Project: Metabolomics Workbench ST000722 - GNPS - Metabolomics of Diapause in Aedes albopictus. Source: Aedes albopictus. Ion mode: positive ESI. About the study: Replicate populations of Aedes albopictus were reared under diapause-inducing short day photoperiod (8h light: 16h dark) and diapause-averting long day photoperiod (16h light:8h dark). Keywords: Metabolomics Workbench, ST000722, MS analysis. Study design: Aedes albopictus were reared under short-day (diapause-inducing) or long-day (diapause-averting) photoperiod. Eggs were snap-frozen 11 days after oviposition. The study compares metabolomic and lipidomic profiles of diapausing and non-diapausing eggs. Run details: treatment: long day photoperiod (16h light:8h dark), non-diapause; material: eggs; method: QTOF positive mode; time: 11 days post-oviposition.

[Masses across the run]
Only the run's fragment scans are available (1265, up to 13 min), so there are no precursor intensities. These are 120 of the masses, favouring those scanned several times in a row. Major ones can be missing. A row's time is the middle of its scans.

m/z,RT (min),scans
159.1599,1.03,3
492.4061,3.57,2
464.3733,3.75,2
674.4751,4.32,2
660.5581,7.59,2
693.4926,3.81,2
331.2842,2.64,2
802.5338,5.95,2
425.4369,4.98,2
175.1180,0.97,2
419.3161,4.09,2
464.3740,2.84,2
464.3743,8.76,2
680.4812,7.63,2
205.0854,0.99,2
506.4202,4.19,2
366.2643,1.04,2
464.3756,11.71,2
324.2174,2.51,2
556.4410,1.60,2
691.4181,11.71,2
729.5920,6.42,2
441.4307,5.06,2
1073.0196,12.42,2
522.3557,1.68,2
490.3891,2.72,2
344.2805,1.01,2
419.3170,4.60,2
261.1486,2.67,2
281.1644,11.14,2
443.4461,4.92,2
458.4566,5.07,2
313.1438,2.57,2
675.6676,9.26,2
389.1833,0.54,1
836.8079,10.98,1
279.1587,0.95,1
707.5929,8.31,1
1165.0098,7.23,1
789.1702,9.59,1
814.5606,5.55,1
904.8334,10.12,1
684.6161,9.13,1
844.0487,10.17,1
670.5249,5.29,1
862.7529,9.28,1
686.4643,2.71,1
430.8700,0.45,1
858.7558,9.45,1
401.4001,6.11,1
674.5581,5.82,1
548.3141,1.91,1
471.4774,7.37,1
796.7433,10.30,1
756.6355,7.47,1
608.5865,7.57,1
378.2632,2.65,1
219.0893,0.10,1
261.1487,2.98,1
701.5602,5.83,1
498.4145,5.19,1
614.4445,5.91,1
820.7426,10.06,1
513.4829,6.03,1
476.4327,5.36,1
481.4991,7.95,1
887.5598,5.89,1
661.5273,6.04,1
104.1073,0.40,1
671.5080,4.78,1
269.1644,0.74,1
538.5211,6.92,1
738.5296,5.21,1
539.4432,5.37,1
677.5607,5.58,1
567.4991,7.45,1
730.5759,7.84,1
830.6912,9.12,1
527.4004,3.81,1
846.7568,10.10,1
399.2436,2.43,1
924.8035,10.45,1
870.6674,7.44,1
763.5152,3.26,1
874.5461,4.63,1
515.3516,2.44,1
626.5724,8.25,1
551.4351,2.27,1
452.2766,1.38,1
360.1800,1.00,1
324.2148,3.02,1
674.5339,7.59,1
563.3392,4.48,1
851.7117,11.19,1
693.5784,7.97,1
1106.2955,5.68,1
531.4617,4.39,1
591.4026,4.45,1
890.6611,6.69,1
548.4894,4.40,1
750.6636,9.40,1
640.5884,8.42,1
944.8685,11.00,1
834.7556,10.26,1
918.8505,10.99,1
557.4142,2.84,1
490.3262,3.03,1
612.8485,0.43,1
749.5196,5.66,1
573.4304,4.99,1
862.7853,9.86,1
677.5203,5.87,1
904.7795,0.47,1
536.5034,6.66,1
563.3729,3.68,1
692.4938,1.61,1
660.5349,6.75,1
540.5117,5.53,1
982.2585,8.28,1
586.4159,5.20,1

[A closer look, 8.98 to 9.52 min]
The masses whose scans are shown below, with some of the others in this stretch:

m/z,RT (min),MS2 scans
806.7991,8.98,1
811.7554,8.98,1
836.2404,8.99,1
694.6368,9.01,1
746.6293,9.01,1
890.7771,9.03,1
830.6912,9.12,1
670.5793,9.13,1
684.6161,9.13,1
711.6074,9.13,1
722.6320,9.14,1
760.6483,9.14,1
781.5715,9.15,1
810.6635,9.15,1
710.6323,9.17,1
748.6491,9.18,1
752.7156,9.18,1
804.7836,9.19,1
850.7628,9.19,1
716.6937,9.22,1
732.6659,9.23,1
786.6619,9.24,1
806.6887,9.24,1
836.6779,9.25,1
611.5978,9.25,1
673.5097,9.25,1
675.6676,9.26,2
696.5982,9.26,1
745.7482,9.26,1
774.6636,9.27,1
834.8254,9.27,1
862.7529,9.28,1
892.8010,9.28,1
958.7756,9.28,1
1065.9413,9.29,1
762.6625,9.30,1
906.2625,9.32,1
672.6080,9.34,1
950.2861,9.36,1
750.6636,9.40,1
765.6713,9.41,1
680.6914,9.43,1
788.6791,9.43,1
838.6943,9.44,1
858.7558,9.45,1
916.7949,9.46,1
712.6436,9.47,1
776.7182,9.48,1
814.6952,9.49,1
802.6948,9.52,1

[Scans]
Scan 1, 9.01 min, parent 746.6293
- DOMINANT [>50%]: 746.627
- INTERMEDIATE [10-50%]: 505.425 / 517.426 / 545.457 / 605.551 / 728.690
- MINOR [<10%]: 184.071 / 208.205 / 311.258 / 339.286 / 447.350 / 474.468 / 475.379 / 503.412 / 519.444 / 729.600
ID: Lipid: TG 43:4 (C46H80O6, [M+NH4]+).

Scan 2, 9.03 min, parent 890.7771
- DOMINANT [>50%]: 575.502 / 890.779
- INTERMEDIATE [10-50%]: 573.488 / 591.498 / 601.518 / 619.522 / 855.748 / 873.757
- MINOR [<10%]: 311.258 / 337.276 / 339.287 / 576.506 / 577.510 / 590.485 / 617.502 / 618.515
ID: Assigned product ions: 873.757 C55H101O7+, 855.748 C55H99O6+, 601.518 C39H69O4+, 591.498 C37H67O5+, 575.502 C37H67O4+, 573.488 C37H65O4+. Ion formula probably C55H104NO7+.

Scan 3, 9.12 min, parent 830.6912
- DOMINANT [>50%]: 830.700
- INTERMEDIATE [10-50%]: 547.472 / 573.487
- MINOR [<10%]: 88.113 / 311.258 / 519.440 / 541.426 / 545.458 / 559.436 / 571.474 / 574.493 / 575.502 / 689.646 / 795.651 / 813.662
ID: Precursor loses NH3 to 813.662. Small ions: 88.113 C5H14N+.

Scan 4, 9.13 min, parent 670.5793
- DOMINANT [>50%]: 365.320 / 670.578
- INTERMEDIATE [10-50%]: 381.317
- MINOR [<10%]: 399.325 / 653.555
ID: Ranked ion formulas (unconfirmed): C43H76NO4+ 0.89. If right, neutral C43H72O4, [M+NH4]+.

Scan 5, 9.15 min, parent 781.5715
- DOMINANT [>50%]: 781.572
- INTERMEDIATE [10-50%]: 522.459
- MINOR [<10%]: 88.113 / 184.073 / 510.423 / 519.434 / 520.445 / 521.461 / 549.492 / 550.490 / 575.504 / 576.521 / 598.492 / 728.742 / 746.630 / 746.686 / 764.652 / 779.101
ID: Ion formula probably C47H82KO6+.

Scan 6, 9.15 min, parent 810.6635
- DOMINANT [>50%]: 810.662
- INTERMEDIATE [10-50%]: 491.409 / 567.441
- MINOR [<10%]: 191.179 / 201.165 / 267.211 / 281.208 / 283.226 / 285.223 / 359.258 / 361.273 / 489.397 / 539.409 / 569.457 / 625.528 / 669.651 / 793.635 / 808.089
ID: Composition C51H88NO6+; not identified further. (p = 0.99) Class: Glycerolipids.

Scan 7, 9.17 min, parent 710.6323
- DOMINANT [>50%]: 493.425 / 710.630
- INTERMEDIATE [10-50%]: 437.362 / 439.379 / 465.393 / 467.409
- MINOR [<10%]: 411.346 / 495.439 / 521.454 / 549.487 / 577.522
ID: Lipid: TG 40:1 (C43H80O6, [M+NH4]+).

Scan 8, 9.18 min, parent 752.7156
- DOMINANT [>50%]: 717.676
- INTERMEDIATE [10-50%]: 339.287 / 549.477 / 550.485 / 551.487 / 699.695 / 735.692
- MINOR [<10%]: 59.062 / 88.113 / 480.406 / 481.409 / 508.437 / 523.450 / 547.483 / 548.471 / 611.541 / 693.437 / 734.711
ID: Precursor loses H2O + NH3 to 717.676. Ion formula probably C47H94NO5+.

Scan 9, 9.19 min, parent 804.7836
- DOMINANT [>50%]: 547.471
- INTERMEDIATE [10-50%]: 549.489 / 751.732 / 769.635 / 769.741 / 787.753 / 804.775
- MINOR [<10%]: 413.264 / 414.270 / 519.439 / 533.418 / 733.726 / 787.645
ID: Precursor loses NH3 to 787.753, H2O + NH3 to 769.741.

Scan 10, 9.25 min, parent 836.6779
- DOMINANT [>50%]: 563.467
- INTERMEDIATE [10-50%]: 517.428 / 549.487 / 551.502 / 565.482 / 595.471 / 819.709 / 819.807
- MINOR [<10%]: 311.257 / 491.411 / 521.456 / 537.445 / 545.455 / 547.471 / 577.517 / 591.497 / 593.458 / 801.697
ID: Peaks explained: 565.482 C35H65O5+, 563.467 C35H63O5+, 551.502 C35H67O4+, 549.487 C35H65O4+. Ion formula probably C53H90NO6+.

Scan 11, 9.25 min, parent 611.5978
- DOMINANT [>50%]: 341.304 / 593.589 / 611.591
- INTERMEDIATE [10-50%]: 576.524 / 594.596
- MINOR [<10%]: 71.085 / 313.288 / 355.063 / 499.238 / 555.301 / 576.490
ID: Ranked ion formulas (unconfirmed): C39H79O4+ 0.91. If right, neutral C39H78O4, [M+H]+.

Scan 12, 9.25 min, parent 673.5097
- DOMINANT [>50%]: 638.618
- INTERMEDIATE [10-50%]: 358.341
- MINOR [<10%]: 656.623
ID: Reads as inorganic or metal-containing ion. This scan alone may not settle the call. (p = 0.71)

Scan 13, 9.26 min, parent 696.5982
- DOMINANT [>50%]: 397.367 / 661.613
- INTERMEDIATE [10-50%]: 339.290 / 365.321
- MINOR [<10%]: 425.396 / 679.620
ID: Likely formula C45H74O4 ([M+NH4]+, ion C45H78NO4+). This scan alone may not settle the call. (p = 0.81)

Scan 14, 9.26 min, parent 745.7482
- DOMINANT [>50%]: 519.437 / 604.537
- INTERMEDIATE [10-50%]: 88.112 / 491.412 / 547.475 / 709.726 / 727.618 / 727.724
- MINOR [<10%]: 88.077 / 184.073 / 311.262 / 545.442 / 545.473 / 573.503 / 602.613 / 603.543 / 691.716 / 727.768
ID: Precursor loses 2 H2O to 709.726. Small ions: 88.112 C5H14N+.

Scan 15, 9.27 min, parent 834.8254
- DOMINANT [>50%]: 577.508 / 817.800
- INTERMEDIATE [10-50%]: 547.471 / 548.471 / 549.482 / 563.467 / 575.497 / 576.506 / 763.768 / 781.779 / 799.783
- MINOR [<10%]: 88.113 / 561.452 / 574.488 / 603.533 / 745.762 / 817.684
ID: Precursor loses NH3 to 817.800, H2O + NH3 to 799.783. Small ions: 88.113 C5H14N+.

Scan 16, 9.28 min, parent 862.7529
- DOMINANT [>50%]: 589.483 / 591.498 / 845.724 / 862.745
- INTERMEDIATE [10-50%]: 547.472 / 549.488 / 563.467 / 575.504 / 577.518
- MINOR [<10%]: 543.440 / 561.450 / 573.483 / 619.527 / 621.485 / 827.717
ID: Precursor loses NH3 to 845.724. Likely formula C53H96O7 ([M+NH4]+, ion C53H100NO7+). (p = 0.98)

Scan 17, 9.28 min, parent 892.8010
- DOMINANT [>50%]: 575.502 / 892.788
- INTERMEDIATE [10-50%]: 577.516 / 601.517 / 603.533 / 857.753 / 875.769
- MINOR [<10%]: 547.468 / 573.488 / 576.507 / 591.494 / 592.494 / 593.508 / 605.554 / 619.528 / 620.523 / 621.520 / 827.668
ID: Likely formula C55H102O7 ([M+NH4]+, ion C55H106NO7+). (p = 0.98)

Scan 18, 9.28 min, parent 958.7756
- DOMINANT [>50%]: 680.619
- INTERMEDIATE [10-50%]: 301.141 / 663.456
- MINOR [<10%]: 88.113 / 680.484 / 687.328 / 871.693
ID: Ion formula probably C56H105NNaO9+. Another ion of the same compound would help confirm this. (p = 0.67)

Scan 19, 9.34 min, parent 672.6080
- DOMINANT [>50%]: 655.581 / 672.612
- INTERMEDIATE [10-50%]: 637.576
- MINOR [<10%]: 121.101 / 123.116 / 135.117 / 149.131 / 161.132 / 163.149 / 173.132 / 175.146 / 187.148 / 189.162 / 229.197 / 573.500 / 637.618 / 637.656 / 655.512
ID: Precursor loses NH3 to 655.581. Small ions: 161.132 C12H17+, 121.101 C9H13+.

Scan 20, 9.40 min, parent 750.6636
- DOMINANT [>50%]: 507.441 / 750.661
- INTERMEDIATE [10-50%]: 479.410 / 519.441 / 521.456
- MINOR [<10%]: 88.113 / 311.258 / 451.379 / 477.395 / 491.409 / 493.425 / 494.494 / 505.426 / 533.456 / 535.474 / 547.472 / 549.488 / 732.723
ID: Lipid: TG 43:2 (C46H84O6, [M+NH4]+).

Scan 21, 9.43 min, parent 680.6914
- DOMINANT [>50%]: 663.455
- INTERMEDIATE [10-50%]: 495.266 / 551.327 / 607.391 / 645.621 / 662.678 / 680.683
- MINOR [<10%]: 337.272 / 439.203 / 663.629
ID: Precursor loses H2O to 662.678. Composition C44H90NO3+; not identified further. Much of the strong signal is not assigned to this ion.

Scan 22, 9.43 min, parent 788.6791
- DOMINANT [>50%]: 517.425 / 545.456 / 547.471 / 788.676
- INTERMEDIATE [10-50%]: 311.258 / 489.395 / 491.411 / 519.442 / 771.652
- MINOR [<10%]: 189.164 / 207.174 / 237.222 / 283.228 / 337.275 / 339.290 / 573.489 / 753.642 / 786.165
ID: Assigned ions: 547.471 C35H63O4+, 545.456 C35H61O4+, 517.425 C33H57O4+. Lipid: TG 46:4 (C49H86O6, [M+NH4]+).

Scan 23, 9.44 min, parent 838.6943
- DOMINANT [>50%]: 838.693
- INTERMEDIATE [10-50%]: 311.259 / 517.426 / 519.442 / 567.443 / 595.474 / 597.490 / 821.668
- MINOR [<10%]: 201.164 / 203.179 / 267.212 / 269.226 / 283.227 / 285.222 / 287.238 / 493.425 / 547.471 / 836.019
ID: Fragments: 595.474 C39H63O4+, 519.442 C33H59O4+. Lipid: TG 50:7 (C53H88O6, [M+NH4]+).

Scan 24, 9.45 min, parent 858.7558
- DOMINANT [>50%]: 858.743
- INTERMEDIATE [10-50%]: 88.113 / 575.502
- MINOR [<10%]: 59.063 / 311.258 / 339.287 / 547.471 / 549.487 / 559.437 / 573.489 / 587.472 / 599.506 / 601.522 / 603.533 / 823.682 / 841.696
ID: Composition C54H100NO6+; not identified further. (p = 0.98)

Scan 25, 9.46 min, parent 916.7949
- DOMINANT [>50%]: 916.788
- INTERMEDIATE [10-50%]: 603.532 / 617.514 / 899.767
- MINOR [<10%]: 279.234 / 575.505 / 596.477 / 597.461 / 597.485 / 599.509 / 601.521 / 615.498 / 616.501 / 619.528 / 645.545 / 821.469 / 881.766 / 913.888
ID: Likely formula C57H102O7 ([M+NH4]+, ion C57H106NO7+). (p = 0.95)

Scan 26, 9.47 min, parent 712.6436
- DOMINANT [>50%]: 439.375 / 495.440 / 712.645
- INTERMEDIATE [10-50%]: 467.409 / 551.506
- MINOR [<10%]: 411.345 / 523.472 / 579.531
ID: triacylglycerol; TG 40:0; C43H82O6; [M+NH4]+.

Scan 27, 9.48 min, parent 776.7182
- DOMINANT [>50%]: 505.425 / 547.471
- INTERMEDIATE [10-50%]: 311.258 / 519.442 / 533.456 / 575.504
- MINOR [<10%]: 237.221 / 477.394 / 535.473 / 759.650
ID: Fragments: 575.504 C37H67O4+, 547.471 C35H63O4+, 533.456 C34H61O4+, 519.442 C33H59O4+, 505.425 C32H57O4+, 311.258 C19H35O3+. Ion formula probably C49H94NO5+.

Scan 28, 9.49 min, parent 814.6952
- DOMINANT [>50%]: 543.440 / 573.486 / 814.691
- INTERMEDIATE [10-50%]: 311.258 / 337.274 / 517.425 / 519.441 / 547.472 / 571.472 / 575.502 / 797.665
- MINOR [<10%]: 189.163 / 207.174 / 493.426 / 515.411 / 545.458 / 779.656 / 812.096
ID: Level 3: TG 48:5 | C51H88O6 | [M+NH4]+.

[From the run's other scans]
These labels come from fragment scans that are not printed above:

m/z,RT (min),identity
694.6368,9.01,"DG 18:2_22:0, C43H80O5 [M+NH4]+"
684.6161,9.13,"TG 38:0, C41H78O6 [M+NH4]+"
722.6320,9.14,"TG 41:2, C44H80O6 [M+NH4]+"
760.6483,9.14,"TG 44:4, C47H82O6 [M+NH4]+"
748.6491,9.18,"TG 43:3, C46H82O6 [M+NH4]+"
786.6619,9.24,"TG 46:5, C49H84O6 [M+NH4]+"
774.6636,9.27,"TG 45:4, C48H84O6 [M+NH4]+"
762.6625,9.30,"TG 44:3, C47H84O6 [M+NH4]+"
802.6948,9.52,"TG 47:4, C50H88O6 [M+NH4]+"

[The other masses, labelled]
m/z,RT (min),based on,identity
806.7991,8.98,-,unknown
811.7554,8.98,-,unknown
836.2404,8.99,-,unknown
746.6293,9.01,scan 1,"TG 43:4, C46H80O6 [M+NH4]+"
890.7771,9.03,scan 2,tentatively C55H104NO7+
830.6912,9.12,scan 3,unknown
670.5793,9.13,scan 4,unknown
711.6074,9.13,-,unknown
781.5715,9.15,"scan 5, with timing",probably [M+K]+ of the molecule that gives 760.6483 (TG 44:4)
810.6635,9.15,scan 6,C51H88NO6+
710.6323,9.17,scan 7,"TG 40:1, C43H80O6 [M+NH4]+"
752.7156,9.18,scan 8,tentatively C47H94NO5+
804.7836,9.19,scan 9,unknown
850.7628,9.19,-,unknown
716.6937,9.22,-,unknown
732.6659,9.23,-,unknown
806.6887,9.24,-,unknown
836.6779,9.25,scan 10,tentatively C53H90NO6+
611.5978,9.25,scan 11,unknown
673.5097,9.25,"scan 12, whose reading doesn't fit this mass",unknown
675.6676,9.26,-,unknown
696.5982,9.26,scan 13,probably C45H74O4 [M+NH4]+
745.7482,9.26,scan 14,unknown
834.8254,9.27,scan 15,unknown
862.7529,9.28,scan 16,probably C53H96O7 [M+NH4]+
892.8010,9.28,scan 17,probably C55H102O7 [M+NH4]+
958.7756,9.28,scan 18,tentatively C56H105NNaO9+
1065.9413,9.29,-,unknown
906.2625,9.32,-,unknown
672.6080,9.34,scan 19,unknown
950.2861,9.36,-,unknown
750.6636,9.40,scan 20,"TG 43:2, C46H84O6 [M+NH4]+"
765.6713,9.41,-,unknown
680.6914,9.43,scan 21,probably C44H90NO3+ (the spectrum may be mixed)
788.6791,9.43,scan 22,"TG 46:4, C49H86O6 [M+NH4]+"
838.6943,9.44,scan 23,"TG 50:7, C53H88O6 [M+NH4]+"
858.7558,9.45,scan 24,C54H100NO6+
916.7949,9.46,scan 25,probably C57H102O7 [M+NH4]+
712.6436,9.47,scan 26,"TG 40:0, C43H82O6 [M+NH4]+"
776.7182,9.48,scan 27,tentatively C49H94NO5+
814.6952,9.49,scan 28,"TG 48:5, C51H88O6 [M+NH4]+"

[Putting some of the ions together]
- At 9.14 min, 2 masses probably come from one molecule, TG 44:4 (C47H82O6): 760.6483 [M+NH4]+ and 781.5715 [M+K]+.